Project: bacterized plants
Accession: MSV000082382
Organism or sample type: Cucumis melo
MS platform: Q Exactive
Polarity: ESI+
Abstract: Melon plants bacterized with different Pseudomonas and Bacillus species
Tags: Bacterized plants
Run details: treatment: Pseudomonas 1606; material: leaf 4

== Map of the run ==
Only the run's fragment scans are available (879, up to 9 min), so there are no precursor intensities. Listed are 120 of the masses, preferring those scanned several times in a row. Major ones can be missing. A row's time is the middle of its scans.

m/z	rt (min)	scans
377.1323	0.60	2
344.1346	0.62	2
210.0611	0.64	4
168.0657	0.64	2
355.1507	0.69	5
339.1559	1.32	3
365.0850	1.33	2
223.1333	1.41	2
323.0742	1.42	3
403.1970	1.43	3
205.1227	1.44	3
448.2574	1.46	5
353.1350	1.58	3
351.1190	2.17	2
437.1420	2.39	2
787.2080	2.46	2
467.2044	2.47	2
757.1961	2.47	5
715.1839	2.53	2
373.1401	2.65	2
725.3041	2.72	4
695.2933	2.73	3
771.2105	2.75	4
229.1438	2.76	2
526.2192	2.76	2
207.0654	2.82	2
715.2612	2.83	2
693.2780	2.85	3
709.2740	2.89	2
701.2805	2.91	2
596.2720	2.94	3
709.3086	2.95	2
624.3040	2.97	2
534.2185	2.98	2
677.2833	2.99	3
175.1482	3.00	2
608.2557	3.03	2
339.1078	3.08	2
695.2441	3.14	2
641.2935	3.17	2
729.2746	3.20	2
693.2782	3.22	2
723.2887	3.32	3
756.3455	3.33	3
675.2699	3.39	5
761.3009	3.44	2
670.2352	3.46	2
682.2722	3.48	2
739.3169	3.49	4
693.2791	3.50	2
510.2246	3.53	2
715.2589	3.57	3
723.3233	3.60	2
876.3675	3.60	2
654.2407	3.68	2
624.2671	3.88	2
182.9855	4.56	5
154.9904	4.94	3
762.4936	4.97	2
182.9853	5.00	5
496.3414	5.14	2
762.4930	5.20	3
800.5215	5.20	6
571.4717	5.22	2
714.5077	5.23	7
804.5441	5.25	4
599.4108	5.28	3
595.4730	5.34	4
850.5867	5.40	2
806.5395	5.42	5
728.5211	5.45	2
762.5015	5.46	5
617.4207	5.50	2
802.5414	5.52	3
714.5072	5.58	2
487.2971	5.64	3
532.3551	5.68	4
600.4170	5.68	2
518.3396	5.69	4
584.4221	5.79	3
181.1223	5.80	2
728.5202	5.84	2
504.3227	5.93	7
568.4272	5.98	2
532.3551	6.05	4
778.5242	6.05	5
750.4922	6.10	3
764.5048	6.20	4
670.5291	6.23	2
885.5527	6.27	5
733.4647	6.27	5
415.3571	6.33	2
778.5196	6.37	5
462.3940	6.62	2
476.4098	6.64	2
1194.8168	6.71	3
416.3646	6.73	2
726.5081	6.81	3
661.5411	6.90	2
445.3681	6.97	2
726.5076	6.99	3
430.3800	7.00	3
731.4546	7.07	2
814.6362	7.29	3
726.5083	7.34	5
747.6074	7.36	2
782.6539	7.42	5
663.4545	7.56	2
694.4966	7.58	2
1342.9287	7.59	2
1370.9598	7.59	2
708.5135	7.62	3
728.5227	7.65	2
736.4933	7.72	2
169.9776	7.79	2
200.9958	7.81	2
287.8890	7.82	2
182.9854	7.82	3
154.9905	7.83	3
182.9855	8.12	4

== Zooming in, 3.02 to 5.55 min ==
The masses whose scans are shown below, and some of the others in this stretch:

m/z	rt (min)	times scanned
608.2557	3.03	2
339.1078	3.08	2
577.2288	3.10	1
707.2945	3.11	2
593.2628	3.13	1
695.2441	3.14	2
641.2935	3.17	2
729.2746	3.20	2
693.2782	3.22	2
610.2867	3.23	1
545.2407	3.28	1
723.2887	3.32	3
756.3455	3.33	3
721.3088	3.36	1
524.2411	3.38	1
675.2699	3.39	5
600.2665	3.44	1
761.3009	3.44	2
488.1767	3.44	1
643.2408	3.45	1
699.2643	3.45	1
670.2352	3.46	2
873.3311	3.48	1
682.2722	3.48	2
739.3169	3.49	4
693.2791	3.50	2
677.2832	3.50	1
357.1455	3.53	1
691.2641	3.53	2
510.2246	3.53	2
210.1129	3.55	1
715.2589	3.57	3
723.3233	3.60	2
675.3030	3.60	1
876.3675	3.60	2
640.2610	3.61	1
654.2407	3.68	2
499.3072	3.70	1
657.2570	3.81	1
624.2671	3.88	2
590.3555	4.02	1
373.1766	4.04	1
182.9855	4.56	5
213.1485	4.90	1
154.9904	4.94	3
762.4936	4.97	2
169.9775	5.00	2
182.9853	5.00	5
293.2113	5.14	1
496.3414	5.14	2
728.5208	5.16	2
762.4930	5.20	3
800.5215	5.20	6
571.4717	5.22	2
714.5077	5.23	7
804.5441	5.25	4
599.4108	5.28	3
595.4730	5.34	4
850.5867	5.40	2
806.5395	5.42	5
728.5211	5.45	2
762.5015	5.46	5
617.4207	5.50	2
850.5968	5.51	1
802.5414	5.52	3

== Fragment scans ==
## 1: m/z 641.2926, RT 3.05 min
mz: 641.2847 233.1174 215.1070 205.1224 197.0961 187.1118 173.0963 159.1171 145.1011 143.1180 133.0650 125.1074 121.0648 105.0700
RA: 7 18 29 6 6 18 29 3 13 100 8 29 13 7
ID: Small ions: 145.1011 C11H13+, 143.1180 C7H15N2O+, 125.1074 C7H13N2+, 121.0648 C8H9O+, 105.0700 C8H9+. Tentative formulas, best first: C30H45N2O13+ 0.49. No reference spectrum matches.

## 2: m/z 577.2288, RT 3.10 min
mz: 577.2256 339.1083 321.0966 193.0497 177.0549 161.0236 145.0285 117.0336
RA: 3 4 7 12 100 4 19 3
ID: Ion formula probably C29H37O12+.
Fragment ions:
145.0285 C9H5O2+
177.0549 C10H9O3+
193.0497 C10H9O4+
321.0966 C16H17O7+
577.2256 C29H37O12+ precursor

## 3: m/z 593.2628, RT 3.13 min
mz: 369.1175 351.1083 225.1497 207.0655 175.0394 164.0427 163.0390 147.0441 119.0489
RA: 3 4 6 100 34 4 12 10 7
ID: Ion formula probably C30H41O12+.
Fragment ions:
119.0489 C8H7O+
147.0441 C9H7O2+
163.0390 C9H7O3+
175.0394 C10H7O3+
207.0655 C11H11O4+

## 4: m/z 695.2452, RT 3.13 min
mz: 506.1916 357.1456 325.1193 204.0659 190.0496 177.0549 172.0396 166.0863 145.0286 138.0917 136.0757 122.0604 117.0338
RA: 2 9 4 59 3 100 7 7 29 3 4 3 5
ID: Ion formula probably C35H39N2O13+. Another ion of the same compound would help confirm this.
Fragment ions:
117.0338 C8H5O+
145.0286 C9H5O2+
166.0863 C9H12NO2+
172.0396 C10H6NO2+
177.0549 C10H9O3+
204.0659 C11H10NO3+
357.1456 C19H21N2O5+

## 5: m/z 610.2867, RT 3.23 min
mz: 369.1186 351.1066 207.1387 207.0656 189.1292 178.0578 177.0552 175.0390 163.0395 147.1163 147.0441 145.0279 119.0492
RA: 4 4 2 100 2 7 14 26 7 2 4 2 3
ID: C30H44NO12+; most likely C30H40O12 as [M+NH4]+. No structure assigned.
Fragment ions:
163.0395 C9H7O3+
175.0390 C10H7O3+
177.0552 C10H9O3+
207.0656 C11H11O4+

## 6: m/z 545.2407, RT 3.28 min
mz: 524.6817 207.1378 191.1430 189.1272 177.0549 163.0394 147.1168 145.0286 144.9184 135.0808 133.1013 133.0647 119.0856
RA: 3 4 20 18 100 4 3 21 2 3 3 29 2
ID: Ion formula probably C29H37O10+.
Fragment ions:
133.0647 C9H9O+
145.0286 C9H5O2+
177.0549 C10H9O3+
189.1272 C13H17O+
191.1430 C13H19O+
207.1378 C13H19O2+

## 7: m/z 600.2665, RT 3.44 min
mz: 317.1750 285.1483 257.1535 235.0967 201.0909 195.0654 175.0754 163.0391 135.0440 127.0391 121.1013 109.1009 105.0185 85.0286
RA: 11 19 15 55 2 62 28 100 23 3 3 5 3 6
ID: Tentative formulas, best first: C28H42NO13+ 0.81. The first would be C28H38O13 as [M+NH4]+. Under C28H42NO13+: fragments: 317.1750 C19H25O4+, 285.1483 C18H21O3+, 257.1535 C17H21O2+, 235.0967 C13H15O4+, 195.0654 C10H11O4+, 175.0754 C11H11O2+, 163.0391 C9H7O3+, 135.0440 C8H7O2+, 109.1009 C8H13+, 85.0286 C4H5O2+. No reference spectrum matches.

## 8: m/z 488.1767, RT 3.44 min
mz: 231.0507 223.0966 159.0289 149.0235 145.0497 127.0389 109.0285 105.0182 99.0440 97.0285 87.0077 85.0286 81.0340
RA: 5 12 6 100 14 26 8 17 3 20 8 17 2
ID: C21H30NO12+; most likely C21H26O12 as [M+NH4]+. No structure assigned. Class: Carboxylic acids and derivatives.
Chance of each structure for C21H26O12 [M+NH4]+:
CCCCOC(=O)c1ccccc1C(=O)OC1OC(COC(=O)CC(=O)O)C(O)C(O)C1O (in silico): 0.17
not listed: 0.83
Fragment ions:
85.0286 C4H5O2+
87.0077 C3H3O3+
97.0285 C5H5O2+
105.0182 C3H5O4+
109.0285 C6H5O2+
127.0389 C6H7O3+
145.0497 C6H9O4+
149.0235 C8H5O3+
159.0289 C6H7O5+
223.0966 C12H15O4+
231.0507 C9H11O7+

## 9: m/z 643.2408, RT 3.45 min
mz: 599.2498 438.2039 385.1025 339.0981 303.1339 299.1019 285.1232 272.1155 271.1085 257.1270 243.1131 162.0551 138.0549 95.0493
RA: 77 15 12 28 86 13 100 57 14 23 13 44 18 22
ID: Neutral losses: CO2 to 599.2498. Small ions: 138.0549 C7H8NO2+, 95.0493 C6H7O+. No confident formula. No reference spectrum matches.

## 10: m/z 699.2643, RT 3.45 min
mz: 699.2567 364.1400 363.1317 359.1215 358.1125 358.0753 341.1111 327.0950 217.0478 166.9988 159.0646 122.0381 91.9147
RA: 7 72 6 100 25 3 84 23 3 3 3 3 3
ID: Ion formula probably C35H40N4NaO10+. Another ion of the same compound would help confirm this.
Fragment ions:
341.1111 C16H18N2NaO5+
359.1215 C16H20N2NaO6+
363.1317 C19H20N2NaO4+
364.1400 C18H22NO7+
699.2567 C35H40N4NaO10+ precursor

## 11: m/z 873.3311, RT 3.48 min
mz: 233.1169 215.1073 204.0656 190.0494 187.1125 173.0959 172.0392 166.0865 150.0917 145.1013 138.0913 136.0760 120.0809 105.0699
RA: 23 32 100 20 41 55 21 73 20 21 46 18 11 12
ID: Small ions: 150.0917 C9H12NO+, 145.1013 C11H13+, 138.0913 C8H12NO+, 136.0760 C8H10NO+, 120.0809 C8H10N+, 105.0699 C8H9+. No confident formula. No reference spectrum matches.

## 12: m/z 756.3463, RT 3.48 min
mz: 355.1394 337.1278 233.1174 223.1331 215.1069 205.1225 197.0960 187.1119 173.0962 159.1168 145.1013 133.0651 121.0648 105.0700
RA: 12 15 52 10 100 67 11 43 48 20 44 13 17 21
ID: Ion formula probably C36H54NO16+.
Fragment ions:
105.0700 C8H9+
121.0648 C8H9O+
133.0651 C9H9O+
145.1013 C11H13+
159.1168 C12H15+
173.0962 C12H13O+
187.1119 C13H15O+
197.0960 C14H13O+
205.1225 C13H17O2+
215.1069 C14H15O2+
223.1331 C13H19O3+
233.1174 C14H17O3+
337.1278 C17H21O7+
355.1394 C17H23O8+

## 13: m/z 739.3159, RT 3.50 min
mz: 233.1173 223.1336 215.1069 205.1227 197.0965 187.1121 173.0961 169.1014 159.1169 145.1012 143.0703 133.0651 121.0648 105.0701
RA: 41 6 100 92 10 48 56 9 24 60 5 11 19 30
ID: C36H51O16+; most likely C36H50O16 as [M+H]+. No structure assigned. Another ion of the same compound would help confirm this.
Fragment ions:
105.0701 C8H9+
121.0648 C8H9O+
133.0651 C9H9O+
143.0703 C7H11O3+
145.1012 C11H13+
159.1169 C12H15+
169.1014 C13H13+
173.0961 C12H13O+
187.1121 C13H15O+
197.0965 C14H13O+
205.1227 C13H17O2+
215.1069 C14H15O2+
223.1336 C13H19O3+
233.1173 C14H17O3+

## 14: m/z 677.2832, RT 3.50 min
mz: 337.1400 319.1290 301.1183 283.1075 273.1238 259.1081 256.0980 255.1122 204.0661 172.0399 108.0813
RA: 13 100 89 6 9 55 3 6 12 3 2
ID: Ion formula probably C35H41N4O10+. This scan alone may not settle the call.
Fragment ions:
204.0661 C11H10NO3+
255.1122 C15H15N2O2+
259.1081 C14H15N2O3+
273.1238 C15H17N2O3+
283.1075 C16H15N2O3+
301.1183 C16H17N2O4+
319.1290 C16H19N2O5+
337.1400 C16H21N2O6+

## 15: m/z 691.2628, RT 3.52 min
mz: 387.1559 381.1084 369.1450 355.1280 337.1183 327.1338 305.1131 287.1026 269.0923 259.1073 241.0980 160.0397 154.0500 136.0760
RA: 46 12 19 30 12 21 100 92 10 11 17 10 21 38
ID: Ion formula probably C35H39N4O11+.
Fragment ions:
136.0760 C8H10NO+
154.0500 C7H8NO3+
160.0397 C9H6NO2+
241.0980 C14H13N2O2+
259.1073 C14H15N2O3+
269.0923 C15H13N2O3+
287.1026 C15H15N2O4+
305.1131 C15H17N2O5+
327.1338 C18H19N2O4+
337.1183 C19H17N2O4+
355.1280 C19H19N2O5+
369.1450 C20H21N2O5+
381.1084 C20H17N2O6+
387.1559 C20H23N2O6+

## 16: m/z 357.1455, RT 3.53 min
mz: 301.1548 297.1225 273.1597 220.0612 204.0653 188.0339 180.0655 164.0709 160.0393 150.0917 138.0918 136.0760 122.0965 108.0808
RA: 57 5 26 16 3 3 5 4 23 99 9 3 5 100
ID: Ion formula probably C19H21N2O5+.
Fragment ions:
108.0808 C7H10N+
122.0965 C8H12N+
138.0918 C8H12NO+
150.0917 C9H12NO+
160.0393 C9H6NO2+
164.0709 C9H10NO2+
180.0655 C9H10NO3+
220.0612 C11H10NO4+
273.1597 C16H21N2O2+ (C3O3 lost)
297.1225 C17H17N2O3+ (C2H4O2 lost)
301.1548 C17H21N2O3+ (C2O2 lost)

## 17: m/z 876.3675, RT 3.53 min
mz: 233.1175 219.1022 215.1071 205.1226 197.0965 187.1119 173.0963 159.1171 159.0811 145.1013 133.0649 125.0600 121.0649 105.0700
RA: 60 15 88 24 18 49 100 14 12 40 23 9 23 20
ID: Small ions: 159.1171 C12H15+, 145.1013 C11H13+, 125.0600 C7H9O2+, 121.0649 C8H9O+, 105.0700 C8H9+. No confident formula. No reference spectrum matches.

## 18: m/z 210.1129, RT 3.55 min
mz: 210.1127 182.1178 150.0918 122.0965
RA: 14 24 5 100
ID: C11H16NO3+; most likely C11H15NO3 as [M+H]+. No structure assigned.
Chance of each structure for C11H15NO3 [M+H]+:
methyl 2-(3-formyl-2,5-dimethylpyrrol-1-yl)propanoate, COC(=O)C(C)n1c(C)cc(C=O)c1C: 0.11
2-(5-formyl-2,4-dimethyl-1H-pyrrol-3-yl)ethyl acetate, CC(=O)OCCc1c(C)[nH]c(C=O)c1C: 0.03
not listed: 0.86
Fragment ions:
122.0965 C8H12N+ (C3H4O3 lost)
150.0918 C9H12NO+ (C2H4O2 lost)
182.1178 C10H16NO2+ (CO lost)
210.1127 C11H16NO3+ precursor

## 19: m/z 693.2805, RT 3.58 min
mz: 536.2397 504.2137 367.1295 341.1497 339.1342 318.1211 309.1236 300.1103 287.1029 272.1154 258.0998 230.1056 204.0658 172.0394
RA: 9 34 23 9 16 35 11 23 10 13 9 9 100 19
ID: No confident formula. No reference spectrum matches.

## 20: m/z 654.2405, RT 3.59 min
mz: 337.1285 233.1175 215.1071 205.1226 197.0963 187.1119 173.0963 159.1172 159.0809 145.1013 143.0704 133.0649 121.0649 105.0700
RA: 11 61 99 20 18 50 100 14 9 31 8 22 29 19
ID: Tentative formulas, best first: C30H40NO15+ 0.83. The first would be C30H36O15 as [M+NH4]+. Under C30H40NO15+: fragment formulas: 337.1285 C17H21O7+, 233.1175 C14H17O3+, 215.1071 C14H15O2+, 205.1226 C13H17O2+, 197.0963 C14H13O+, 187.1119 C13H15O+, 173.0963 C12H13O+, 159.1172 C12H15+, 159.0809 C11H11O+, 145.1013 C11H13+, 143.0704 C7H11O3+, 133.0649 C9H9O+, 121.0649 C8H9O+, 105.0700 C8H9+. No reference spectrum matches.

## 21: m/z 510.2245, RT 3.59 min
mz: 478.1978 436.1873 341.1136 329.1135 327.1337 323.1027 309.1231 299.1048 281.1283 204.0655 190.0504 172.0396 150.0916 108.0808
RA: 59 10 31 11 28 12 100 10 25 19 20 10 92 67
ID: Ion formula probably C27H32N3O7+.
Fragment ions:
108.0808 C7H10N+
150.0916 C9H12NO+
172.0396 C10H6NO2+
190.0504 C10H8NO3+
204.0655 C11H10NO3+
281.1283 C17H17N2O2+
309.1231 C18H17N2O3+
323.1027 C18H15N2O4+
327.1337 C18H19N2O4+
329.1135 C17H17N2O5+
341.1136 C18H17N2O5+
436.1873 C24H26N3O5+ (C3H6O2 lost)
478.1978 C26H28N3O6+ (CH4O lost)

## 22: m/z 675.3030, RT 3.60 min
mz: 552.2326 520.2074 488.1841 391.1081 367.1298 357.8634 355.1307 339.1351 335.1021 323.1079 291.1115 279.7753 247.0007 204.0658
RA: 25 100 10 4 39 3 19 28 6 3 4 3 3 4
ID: C36H43N4O9+; most likely C36H42N4O9 as [M+H]+. No structure assigned. Class: Tetrapyrroles and derivatives.
Fragment ions:
335.1021 C19H15N2O4+
339.1351 C19H19N2O4+
355.1307 C22H17N3O2+•
367.1298 C20H19N2O5+
488.1841 C29H28O7+•
520.2074 C28H30N3O7+
552.2326 C29H34N3O8+

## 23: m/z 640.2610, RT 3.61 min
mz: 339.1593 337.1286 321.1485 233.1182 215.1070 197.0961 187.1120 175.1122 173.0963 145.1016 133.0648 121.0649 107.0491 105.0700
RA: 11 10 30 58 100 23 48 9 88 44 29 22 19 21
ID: C30H42NO14+; most likely C30H38O14 as [M+NH4]+. No structure assigned.
Fragment ions:
105.0700 C8H9+
107.0491 C7H7O+
121.0649 C8H9O+
133.0648 C9H9O+
145.1016 C11H13+
173.0963 C12H13O+
175.1122 C12H15O+
187.1120 C13H15O+
197.0961 C14H13O+
215.1070 C14H15O2+
233.1182 C14H17O3+
321.1485 C21H21O3+
337.1286 C17H21O7+
339.1593 C21H23O4+

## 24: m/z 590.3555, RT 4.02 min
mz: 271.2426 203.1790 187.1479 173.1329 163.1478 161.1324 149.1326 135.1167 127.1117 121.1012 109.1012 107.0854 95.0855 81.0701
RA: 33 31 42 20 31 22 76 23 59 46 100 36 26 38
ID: C29H52NO11+; most likely C29H48O11 as [M+NH4]+. No structure assigned.
Fragment ions:
81.0701 C6H9+
95.0855 C7H11+
107.0854 C8H11+
109.1012 C8H13+
121.1012 C9H13+
127.1117 C8H15O+
135.1167 C10H15+
149.1326 C11H17+
161.1324 C12H17+
163.1478 C12H19+
173.1329 C13H17+
187.1479 C14H19+
203.1790 C15H23+
271.2426 C20H31+

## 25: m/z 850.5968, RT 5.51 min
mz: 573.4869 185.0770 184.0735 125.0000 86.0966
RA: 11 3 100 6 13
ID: C48H85NO9P+; most likely C48H84NO9P as [M+H]+. No structure assigned. Class: Glycerophospholipids.
Fragment ions:
86.0966 C5H12N+
125.0000 C2H6O4P+
184.0735 C5H15NO4P+
573.4869 C37H65O4+

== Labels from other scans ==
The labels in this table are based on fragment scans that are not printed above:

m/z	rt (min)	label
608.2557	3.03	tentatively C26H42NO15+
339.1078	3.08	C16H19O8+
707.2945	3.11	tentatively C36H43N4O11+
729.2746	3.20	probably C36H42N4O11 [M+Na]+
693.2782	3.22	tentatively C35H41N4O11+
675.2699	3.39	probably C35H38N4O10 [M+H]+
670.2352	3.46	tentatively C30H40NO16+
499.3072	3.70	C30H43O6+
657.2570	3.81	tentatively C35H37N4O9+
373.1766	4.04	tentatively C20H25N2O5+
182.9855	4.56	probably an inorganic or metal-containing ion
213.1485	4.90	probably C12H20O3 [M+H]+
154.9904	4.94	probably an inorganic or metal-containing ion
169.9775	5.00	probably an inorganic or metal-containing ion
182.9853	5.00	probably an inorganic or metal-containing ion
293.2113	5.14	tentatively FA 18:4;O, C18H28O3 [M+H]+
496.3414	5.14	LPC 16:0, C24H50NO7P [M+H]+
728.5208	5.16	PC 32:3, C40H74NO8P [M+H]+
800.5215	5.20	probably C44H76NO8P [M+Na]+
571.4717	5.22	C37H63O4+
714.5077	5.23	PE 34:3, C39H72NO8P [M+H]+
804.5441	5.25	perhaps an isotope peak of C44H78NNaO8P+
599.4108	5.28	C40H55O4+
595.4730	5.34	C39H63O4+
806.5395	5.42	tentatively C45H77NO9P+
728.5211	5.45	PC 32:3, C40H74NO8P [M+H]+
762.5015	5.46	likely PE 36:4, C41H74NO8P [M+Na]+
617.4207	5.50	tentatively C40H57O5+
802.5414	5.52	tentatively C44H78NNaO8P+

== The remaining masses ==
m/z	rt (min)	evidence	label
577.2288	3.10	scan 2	tentatively C29H37O12+
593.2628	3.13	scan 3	tentatively C30H41O12+
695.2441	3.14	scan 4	tentatively C35H39N2O13+
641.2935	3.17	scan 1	not assigned
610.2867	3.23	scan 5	probably C30H40O12 [M+NH4]+
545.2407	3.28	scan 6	tentatively C29H37O10+
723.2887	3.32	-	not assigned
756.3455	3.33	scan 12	tentatively C36H54NO16+
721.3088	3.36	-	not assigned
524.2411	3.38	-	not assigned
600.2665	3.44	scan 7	not assigned
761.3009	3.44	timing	probably [M+Na]+ of the molecule that gives 739.3169 (C36H50O16)
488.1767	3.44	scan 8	probably C21H26O12 [M+NH4]+
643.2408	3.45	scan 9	not assigned
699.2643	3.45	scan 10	tentatively C35H40N4NaO10+
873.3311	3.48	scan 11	not assigned
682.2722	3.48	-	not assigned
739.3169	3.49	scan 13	probably C36H50O16 [M+H]+
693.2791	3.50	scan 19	not assigned
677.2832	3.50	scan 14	tentatively C35H41N4O10+
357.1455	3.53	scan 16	tentatively C19H21N2O5+
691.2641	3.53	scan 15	tentatively C35H39N4O11+
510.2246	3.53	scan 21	tentatively C27H32N3O7+
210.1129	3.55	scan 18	probably C11H15NO3 [M+H]+
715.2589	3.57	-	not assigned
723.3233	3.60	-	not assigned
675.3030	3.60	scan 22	probably C36H42N4O9 [M+H]+
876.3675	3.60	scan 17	not assigned
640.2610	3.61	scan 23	probably C30H38O14 [M+NH4]+
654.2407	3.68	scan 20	not assigned
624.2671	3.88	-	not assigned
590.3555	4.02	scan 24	probably C29H48O11 [M+NH4]+
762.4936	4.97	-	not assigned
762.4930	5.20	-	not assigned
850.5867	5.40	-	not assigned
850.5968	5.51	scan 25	probably C48H84NO9P [M+H]+

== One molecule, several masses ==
- At 3.49 min, 2 masses probably come from one molecule, C36H50O16: 739.3169 [M+H]+ and 761.3009 [M+Na]+.